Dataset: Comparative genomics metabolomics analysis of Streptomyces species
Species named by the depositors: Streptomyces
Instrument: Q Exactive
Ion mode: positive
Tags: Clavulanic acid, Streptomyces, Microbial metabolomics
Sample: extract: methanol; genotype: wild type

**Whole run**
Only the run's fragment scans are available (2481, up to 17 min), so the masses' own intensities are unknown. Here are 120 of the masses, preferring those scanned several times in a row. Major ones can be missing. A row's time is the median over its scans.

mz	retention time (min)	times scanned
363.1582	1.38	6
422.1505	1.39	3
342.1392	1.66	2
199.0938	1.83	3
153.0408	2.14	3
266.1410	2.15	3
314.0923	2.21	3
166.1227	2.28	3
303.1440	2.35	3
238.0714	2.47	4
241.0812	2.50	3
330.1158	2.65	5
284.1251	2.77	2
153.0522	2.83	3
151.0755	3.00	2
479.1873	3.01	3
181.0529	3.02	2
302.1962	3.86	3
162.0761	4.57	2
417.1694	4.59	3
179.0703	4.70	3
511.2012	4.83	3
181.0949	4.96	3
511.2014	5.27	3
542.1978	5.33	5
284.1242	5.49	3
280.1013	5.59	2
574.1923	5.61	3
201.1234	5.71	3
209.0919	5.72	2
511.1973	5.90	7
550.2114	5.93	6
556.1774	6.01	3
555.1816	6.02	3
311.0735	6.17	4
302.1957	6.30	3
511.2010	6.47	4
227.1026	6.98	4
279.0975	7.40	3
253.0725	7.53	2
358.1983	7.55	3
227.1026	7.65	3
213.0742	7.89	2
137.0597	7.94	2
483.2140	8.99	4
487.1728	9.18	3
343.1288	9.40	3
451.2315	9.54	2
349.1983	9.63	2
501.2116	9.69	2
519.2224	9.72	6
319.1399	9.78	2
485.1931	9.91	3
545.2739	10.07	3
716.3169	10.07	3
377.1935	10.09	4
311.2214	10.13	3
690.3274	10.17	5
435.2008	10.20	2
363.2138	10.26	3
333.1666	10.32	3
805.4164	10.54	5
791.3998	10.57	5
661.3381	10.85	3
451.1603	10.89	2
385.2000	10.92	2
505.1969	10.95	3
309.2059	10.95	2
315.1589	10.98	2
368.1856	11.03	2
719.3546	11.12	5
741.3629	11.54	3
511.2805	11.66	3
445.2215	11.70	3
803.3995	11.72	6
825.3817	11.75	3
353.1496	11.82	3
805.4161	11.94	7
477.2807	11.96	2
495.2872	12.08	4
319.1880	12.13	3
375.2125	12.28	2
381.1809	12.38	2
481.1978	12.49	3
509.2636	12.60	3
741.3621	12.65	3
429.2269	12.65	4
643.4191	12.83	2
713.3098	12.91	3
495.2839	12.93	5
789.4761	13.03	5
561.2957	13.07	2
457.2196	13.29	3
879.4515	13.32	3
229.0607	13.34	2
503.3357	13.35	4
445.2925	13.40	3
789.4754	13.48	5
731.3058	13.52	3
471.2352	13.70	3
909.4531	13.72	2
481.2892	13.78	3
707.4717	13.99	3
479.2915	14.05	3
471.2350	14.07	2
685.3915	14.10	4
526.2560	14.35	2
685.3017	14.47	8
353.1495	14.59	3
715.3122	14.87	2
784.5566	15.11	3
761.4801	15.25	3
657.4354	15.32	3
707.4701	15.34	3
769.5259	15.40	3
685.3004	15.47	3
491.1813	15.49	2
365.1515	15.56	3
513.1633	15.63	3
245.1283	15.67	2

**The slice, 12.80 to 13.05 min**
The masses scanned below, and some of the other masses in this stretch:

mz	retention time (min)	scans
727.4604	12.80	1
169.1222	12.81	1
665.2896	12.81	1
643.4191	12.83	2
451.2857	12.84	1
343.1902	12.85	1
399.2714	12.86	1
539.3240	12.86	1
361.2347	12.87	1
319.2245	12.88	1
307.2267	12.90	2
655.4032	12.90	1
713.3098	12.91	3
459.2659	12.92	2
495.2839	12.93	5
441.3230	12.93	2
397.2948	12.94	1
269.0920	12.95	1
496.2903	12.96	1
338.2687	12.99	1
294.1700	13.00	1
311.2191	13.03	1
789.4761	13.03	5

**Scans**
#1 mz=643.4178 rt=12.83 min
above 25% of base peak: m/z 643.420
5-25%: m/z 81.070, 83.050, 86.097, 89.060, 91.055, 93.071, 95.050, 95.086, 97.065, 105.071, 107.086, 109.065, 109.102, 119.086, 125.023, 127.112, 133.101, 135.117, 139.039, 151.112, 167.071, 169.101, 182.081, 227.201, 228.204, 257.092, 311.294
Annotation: Small ions: 169.101 C13H13+, 151.112 C10H15O+, 139.039 C7H7O3+, 135.117 C10H15+, 133.101 C10H13+, 127.112 C8H15O+, 125.023 C6H5O3+, 119.086 C9H11+, 109.102 C8H13+, 109.065 C7H9O+, 107.086 C8H11+, 105.071 C8H9+, 97.065 C6H9O+, 95.086 C7H11+, 95.050 C6H7O+, 91.055 C7H7+, 89.060 C4H9O2+, 86.097 C5H12N+, 83.050 C5H7O+, 81.070 C6H9+. Possible markers: 91.055 (benzyl or tropylium), 89.060 (polyethylene glycol unit), 86.097 (leucine or isoleucine immonium).

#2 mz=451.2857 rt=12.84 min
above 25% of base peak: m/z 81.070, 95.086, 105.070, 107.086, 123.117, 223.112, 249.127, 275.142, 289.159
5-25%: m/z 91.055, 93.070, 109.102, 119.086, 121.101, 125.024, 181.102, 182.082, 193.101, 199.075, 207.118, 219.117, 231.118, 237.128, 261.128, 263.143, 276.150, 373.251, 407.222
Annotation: Small ions: 125.024 C6H5O3+, 123.117 C9H15+, 121.101 C9H13+, 119.086 C9H11+, 109.102 C8H13+, 107.086 C8H11+, 105.070 C8H9+, 95.086 C7H11+, 93.070 C7H9+, 91.055 C7H7+, 81.070 C6H9+. Possible markers: 91.055 (benzyl or tropylium). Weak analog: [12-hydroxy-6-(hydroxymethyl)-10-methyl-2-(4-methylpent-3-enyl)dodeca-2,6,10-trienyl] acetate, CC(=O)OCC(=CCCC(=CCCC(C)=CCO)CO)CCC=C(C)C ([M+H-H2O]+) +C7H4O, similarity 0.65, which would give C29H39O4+.

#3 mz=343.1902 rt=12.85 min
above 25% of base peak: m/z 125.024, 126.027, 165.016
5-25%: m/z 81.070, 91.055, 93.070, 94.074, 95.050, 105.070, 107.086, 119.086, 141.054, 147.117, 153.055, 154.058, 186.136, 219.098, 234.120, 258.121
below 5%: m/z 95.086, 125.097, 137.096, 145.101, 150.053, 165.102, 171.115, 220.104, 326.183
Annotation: C21H27O4+; most likely C21H26O4 as [M+H]+. No structure assigned. Estimated probability 0.71.
Peak assignments: 81.070: C6H9+ | 91.055: C7H7+ | 93.070: C7H9+ | 95.050: C6H7O+ | 95.086: C7H11+ | 105.070: C8H9+ | 107.086: C8H11+ | 119.086: C9H11+ | 125.024: C6H5O3+ | 125.097: C8H13O+ | 137.096: C9H13O+ | 141.054: C7H9O3+ | 145.101: C11H13+ loss of C10H14O4 | 147.117: C11H15+ loss of C10H12O4 | 153.055: C8H9O3+ loss of C13H18O

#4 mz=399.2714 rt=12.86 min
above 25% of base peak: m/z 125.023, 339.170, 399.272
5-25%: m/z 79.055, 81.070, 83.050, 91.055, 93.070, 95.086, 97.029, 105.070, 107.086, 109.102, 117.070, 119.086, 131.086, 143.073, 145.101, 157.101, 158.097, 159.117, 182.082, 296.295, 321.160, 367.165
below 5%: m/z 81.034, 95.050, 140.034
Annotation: Small ions: 159.117 C12H15+, 158.097 C11H12N+, 157.101 C12H13+, 145.101 C11H13+, 140.034 C6H6NO3+, 131.086 C10H11+, 125.023 C6H5O3+, 119.086 C9H11+, 117.070 C9H9+, 109.102 C8H13+, 107.086 C8H11+, 105.070 C8H9+, 97.029 C5H5O2+, 95.086 C7H11+, 95.050 C6H7O+, 93.070 C7H9+, 91.055 C7H7+, 83.050 C5H7O+, 81.070 C6H9+. Possible markers: 91.055 (benzyl or tropylium).

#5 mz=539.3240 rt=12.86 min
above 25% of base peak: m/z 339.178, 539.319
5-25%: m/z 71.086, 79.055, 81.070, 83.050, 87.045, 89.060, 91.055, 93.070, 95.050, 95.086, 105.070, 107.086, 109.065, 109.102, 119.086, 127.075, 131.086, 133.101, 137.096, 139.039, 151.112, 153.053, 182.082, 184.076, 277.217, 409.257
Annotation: Small ions: 151.112 C10H15O+, 139.039 C7H7O3+, 137.096 C9H13O+, 133.101 C10H13+, 131.086 C10H11+, 127.075 C7H11O2+, 119.086 C9H11+, 109.102 C8H13+, 109.065 C7H9O+, 107.086 C8H11+, 105.070 C8H9+, 95.086 C7H11+, 95.050 C6H7O+, 93.070 C7H9+, 91.055 C7H7+, 89.060 C4H9O2+, 87.045 C4H7O2+, 81.070 C6H9+. Possible markers: 91.055 (benzyl or tropylium).

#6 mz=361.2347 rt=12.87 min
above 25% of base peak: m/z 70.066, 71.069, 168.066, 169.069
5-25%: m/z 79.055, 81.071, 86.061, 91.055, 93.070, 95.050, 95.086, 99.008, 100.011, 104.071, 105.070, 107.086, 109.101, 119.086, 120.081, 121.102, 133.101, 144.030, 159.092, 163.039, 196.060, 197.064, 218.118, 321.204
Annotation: Small ions: 159.092 C10H11N2+, 144.030 C5H6NO4+, 133.101 C10H13+, 121.102 C9H13+, 120.081 C8H10N+, 119.086 C9H11+, 109.101 C8H13+, 107.086 C8H11+, 105.070 C8H9+, 104.071 C4H10NO2+, 99.008 C4H3O3+, 95.086 C7H11+, 95.050 C6H7O+, 93.070 C7H9+, 91.055 C7H7+.

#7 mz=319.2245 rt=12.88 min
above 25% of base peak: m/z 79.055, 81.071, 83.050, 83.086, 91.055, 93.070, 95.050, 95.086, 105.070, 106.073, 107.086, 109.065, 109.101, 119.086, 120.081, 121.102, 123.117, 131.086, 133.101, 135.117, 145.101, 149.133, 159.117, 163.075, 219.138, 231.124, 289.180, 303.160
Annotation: Small ions: 149.133 C11H17+, 135.117 C10H15+, 123.117 C9H15+, 121.102 C9H13+, 119.086 C9H11+, 109.101 C8H13+, 109.065 C7H9O+, 107.086 C8H11+, 105.070 C8H9+, 95.086 C7H11+, 95.050 C6H7O+, 93.070 C7H9+, 91.055 C7H7+, 83.086 C6H11+, 83.050 C5H7O+, 79.055 C6H7+. Possible markers: 91.055 (benzyl or tropylium).

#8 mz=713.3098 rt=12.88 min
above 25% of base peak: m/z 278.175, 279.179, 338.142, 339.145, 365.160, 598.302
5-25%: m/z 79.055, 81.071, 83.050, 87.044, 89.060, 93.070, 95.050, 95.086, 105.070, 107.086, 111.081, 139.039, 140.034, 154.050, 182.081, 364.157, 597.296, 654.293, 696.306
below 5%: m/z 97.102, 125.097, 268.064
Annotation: Small ions: 154.050 C7H8NO3+, 140.034 C6H6NO3+, 139.039 C7H7O3+, 111.081 C7H11O+, 105.070 C8H9+, 95.086 C7H11+, 95.050 C6H7O+, 93.070 C7H9+, 89.060 C4H9O2+, 87.044 C4H7O2+, 83.050 C5H7O+, 79.055 C6H7+.

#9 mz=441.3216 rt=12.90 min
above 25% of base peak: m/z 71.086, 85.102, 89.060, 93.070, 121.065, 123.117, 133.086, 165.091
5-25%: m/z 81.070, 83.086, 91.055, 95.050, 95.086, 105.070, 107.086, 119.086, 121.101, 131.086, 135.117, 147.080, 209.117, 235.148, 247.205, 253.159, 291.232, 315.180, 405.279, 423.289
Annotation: [M+H]+ of C25H44O6; a weak lead is CCCCCCCCCc1ccc(OCCOCCOCCOCCOCCO)cc1 or something close to it. Estimated probability 0.52.
Structure candidates for C25H44O6 [M+H]+, most likely first: CCCCCCCCCc1ccc(OCCOCCOCCOCCOCCO)cc1, p=27% | CCCCCCC(C)(C)c1ccc(OCCOCCOCCOCCOCCO)cc1, p=14% | something else, p=59%
Peak assignments: 71.086: C5H11+ | 81.070: C6H9+ | 83.086: C6H11+ | 85.102: C6H13+ | 91.055: C7H7+ | 93.070: C7H9+ | 95.050: C6H7O+ | 95.086: C7H11+ | 105.070: C8H9+ | 107.086: C8H11+ | 119.086: C9H11+ | 121.065: C8H9O+ | 121.101: C9H13+ | 123.117: C9H15+ | 131.086: C10H11+ | 135.117: C10H15+ | 147.080: C10H11O+ | 165.091: C10H13O2+ | 209.117: C12H17O3+ | 235.148: C18H19+ | 247.205: C17H27O+ loss of C8H18O5 | 291.232: C19H31O2+ loss of C6H14O4 | 315.180: C16H27O6+ loss of C9H18

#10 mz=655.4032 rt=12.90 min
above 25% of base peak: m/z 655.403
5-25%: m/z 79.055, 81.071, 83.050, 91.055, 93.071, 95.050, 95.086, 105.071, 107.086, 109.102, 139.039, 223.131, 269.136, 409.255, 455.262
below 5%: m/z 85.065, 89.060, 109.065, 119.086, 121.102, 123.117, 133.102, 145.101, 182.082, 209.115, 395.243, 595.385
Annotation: Small ions: 145.101 C11H13+, 139.039 C7H7O3+, 133.102 C10H13+, 123.117 C9H15+, 121.102 C9H13+, 119.086 C9H11+, 109.102 C8H13+, 109.065 C7H9O+, 107.086 C8H11+, 95.050 C6H7O+, 85.065 C5H9O+, 83.050 C5H7O+.

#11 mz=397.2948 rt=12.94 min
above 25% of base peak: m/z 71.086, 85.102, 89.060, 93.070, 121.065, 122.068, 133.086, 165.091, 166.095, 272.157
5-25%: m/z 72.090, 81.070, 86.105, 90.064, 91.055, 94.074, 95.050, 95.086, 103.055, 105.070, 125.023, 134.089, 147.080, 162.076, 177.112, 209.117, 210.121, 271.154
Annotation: [M+H]+ of C23H40O5; a weak lead is nonoxynol 4, CCCCCCCCCc1ccc(OCCOCCOCCOCCO)cc1 or something close to it. Estimated probability 0.51.
Structure candidates for C23H40O5 [M+H]+, most likely first: nonoxynol 4, CCCCCCCCCc1ccc(OCCOCCOCCOCCO)cc1, p=28% | CCCCCCC(C)(C)c1ccc(OCCOCCOCCOCCO)cc1, p=9% | something else, p=63%
Peak assignments: 71.086: C5H11+ | 81.070: C6H9+ | 85.102: C6H13+ | 91.055: C7H7+ | 93.070: C7H9+ | 95.050: C6H7O+ | 95.086: C7H11+ | 103.055: C8H7+ | 105.070: C8H9+ | 121.065: C8H9O+ | 125.023: C6H5O3+ | 147.080: C10H11O+ | 165.091: C10H13O2+ | 209.117: C12H17O3+ loss of C11H24O2 | 271.154: C14H23O5+ loss of C9H18

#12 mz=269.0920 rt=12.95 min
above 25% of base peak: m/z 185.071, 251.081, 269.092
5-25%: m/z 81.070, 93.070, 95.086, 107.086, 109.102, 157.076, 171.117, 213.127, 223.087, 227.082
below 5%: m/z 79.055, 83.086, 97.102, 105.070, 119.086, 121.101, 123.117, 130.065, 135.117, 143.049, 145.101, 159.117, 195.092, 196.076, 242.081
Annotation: Ion formula C15H13N2O3+; adduct and structure open. Estimated probability 0.99.
Peak assignments: 79.055: C6H7+ loss of C9H6N2O3 | 93.070: C7H9+ loss of C8H4N2O3 | 105.070: C8H9+ loss of C7H4N2O3 | 130.065: C9H8N+ loss of C6H5NO3 | 143.049: C10H7O+ loss of C5H6N2O2 | 157.076: C10H9N2+ loss of C5H4O3 | 185.071: C11H9N2O+ loss of C4H4O2 | 195.092: C13H11N2+ loss of C2H2O3 | 196.076: C13H10NO+ loss of C2H3NO2 | 223.087: C14H11N2O+ loss of CH2O2 | 227.082: C13H11N2O2+ loss of C2H2O | 242.081: C14H12NO3+ loss of HCN | 251.081: C15H11N2O2+ loss of H2O | 269.092: C15H13N2O3+ (precursor)

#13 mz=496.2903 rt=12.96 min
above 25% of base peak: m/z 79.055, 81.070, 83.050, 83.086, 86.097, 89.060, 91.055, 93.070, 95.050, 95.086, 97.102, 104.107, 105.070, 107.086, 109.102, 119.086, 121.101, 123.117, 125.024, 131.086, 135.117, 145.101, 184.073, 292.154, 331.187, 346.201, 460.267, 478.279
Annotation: The ion is best explained as C26H42NO8+.
Peak assignments: 79.055: C6H7+ | 81.070: C6H9+ | 83.050: C5H7O+ | 83.086: C6H11+ | 86.097: C5H12N+ | 89.060: C4H9O2+ | 91.055: C7H7+ | 93.070: C7H9+ | 95.050: C6H7O+ | 95.086: C7H11+ | 97.102: C7H13+ | 104.107: C5H14NO+ | 105.070: C8H9+ | 107.086: C8H11+ | 109.102: C8H13+ | 119.086: C9H11+ | 121.101: C9H13+ | 123.117: C9H15+ | 125.024: C6H5O3+ | 131.086: C10H11+ | 135.117: C10H15+ | 145.101: C11H13+ | 292.154: C16H22NO4+ | 346.201: C20H28NO4+ loss of C6H14O4 | 478.279: C26H40NO7+ loss of H2O

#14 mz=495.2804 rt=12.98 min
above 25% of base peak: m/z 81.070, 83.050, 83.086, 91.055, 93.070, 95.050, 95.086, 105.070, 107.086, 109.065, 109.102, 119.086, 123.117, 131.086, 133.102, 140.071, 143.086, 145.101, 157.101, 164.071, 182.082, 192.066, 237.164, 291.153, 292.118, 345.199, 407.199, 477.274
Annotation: Small ions: 145.101 C11H13+, 143.086 C11H11+, 140.071 C7H10NO2+, 133.102 C10H13+, 131.086 C10H11+, 123.117 C9H15+, 119.086 C9H11+, 109.102 C8H13+, 109.065 C7H9O+, 107.086 C8H11+, 105.070 C8H9+, 95.086 C7H11+, 95.050 C6H7O+, 93.070 C7H9+, 91.055 C7H7+, 83.050 C5H7O+, 81.070 C6H9+. Possible markers: 91.055 (benzyl or tropylium).

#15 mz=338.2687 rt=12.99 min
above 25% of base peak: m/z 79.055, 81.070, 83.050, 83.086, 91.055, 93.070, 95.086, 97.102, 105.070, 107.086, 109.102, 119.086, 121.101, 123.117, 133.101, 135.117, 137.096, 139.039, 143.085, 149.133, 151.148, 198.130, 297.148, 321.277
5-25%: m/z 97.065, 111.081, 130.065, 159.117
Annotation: Ion formula C20H36NO3+; adduct and structure open. Estimated probability 0.99.
Peak assignments: 79.055: C6H7+ | 81.070: C6H9+ | 83.050: C5H7O+ | 83.086: C6H11+ | 91.055: C7H7+ | 93.070: C7H9+ | 95.086: C7H11+ | 97.065: C6H9O+ | 97.102: C7H13+ | 105.070: C8H9+ | 107.086: C8H11+ | 109.102: C8H13+ | 111.081: C7H11O+ | 119.086: C9H11+ | 121.101: C9H13+ | 123.117: C9H15+ | 130.065: C9H8N+ | 133.101: C10H13+ | 135.117: C10H15+ | 137.096: C9H13O+ | 139.039: C7H7O3+ loss of C13H29N | 143.085: C11H11+ | 149.133: C11H17+ loss of C9H19NO3 | 151.148: C11H19+ loss of C9H17NO3 | 159.117: C12H15+

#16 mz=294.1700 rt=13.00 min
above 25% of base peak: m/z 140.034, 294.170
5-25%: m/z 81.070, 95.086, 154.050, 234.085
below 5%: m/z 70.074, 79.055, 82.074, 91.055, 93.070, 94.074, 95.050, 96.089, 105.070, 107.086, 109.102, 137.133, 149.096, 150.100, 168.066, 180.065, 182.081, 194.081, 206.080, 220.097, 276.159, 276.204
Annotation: Ion formula C16H24NO4+; adduct and structure open. Estimated probability 1.00.
Peak assignments: 79.055: C6H7+ | 81.070: C6H9+ | 91.055: C7H7+ | 93.070: C7H9+ | 95.050: C6H7O+ loss of C10H17NO3 | 95.086: C7H11+ loss of C9H13NO4 | 105.070: C8H9+ loss of C8H15NO4 | 107.086: C8H11+ loss of C8H13NO4 | 109.102: C8H13+ loss of C8H11NO4 | 137.133: C10H17+ loss of C6H7NO4 | 140.034: C6H6NO3+ loss of C10H18O | 149.096: C10H13O+ loss of C6H11NO3 | 154.050: C7H8NO3+ loss of C9H16O | 168.066: C8H10NO3+ loss of C8H14O | 180.065: C9H10NO3+ loss of C7H14O | 182.081: C9H12NO3+ loss of C7H12O | 194.081: C10H12NO3+ loss of C6H12O | 220.097: C12H14NO3+ loss of C4H10O | 276.159: C16H22NO3+ loss of H2O | 294.170: C16H24NO4+ (precursor)

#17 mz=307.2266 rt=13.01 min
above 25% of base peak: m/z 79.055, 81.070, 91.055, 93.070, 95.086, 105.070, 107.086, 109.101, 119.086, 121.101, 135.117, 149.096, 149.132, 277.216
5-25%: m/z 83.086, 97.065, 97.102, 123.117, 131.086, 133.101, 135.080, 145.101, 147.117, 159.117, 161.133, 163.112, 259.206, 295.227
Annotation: Tentatively the lipid MG 16:3 (C19H32O4, [M+H-H2O]+). Estimated probability 0.57.
Peak assignments: 79.055: C6H7+ | 81.070: C6H9+ | 83.086: C6H11+ | 91.055: C7H7+ | 93.070: C7H9+ | 95.086: C7H11+ | 97.065: C6H9O+ | 97.102: C7H13+ | 105.070: C8H9+ | 107.086: C8H11+ | 109.101: C8H13+ loss of C11H18O3 | 119.086: C9H11+ loss of C10H20O3 | 121.101: C9H13+ loss of C10H18O3 | 123.117: C9H15+ loss of C10H16O3 | 131.086: C10H11+ loss of C9H20O3 | 133.101: C10H13+ loss of C9H18O3 | 135.080: C9H11O+ loss of C10H20O2 | 135.117: C10H15+ loss of C9H16O3 | 145.101: C11H13+ loss of C8H18O3 | 147.117: C11H15+ loss of C8H16O3 | 149.096: C10H13O+ loss of C9H18O2 | 149.132: C11H17+ loss of C8H14O3 | 159.117: C12H15+ loss of C7H16O3 | 161.133: C12H17+ loss of C7H14O3 | 163.112: C11H15O+ loss of C8H16O2 | 259.206: C18H27O+ loss of CH4O2 | 277.216: C18H29O2+ loss of CH2O

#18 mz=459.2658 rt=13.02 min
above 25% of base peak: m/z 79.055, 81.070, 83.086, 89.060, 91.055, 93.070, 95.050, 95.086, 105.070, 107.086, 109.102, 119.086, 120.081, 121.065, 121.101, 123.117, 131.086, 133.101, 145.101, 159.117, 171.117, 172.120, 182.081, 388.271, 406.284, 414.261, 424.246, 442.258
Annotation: Small ions: 171.117 C13H15+, 159.117 C12H15+, 145.101 C11H13+, 133.101 C10H13+, 131.086 C10H11+, 123.117 C9H15+, 121.101 C9H13+, 121.065 C8H9O+, 120.081 C8H10N+, 119.086 C9H11+, 109.102 C8H13+, 107.086 C8H11+, 105.070 C8H9+, 95.086 C7H11+, 95.050 C6H7O+, 93.070 C7H9+, 91.055 C7H7+, 89.060 C4H9O2+, 83.086 C6H11+, 81.070 C6H9+. Possible markers: 120.081 (phenylalanine immonium), 91.055 (benzyl or tropylium), 89.060 (polyethylene glycol unit).

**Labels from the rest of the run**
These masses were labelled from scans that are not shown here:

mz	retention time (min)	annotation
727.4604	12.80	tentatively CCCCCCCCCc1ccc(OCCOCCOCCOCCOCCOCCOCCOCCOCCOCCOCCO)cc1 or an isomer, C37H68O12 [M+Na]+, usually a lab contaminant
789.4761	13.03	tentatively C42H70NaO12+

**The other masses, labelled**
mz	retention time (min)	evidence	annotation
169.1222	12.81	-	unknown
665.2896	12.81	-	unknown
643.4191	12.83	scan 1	unknown
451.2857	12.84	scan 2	unknown
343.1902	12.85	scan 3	probably C21H26O4 [M+H]+
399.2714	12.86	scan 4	unknown
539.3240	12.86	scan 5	unknown
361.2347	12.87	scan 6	unknown
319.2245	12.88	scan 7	unknown
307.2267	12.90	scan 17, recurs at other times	tentatively MG 16:3, C19H32O4 [M+H-H2O]+ (perhaps background, or a peak's tail)
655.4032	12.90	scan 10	unknown
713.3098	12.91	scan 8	unknown
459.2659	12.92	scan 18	unknown
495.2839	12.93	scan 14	unknown
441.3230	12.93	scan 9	tentatively CCCCCCCCCc1ccc(OCCOCCOCCOCCOCCO)cc1 or an isomer, C25H44O6 [M+H]+, usually a lab contaminant
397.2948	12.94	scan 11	tentatively nonoxynol 4 or an isomer, C23H40O5 [M+H]+, usually a lab contaminant
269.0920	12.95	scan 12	C15H13N2O3+
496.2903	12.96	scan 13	C26H42NO8+
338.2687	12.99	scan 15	C20H36NO3+
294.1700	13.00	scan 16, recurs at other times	C16H24NO4+ (perhaps background, or a peak's tail)
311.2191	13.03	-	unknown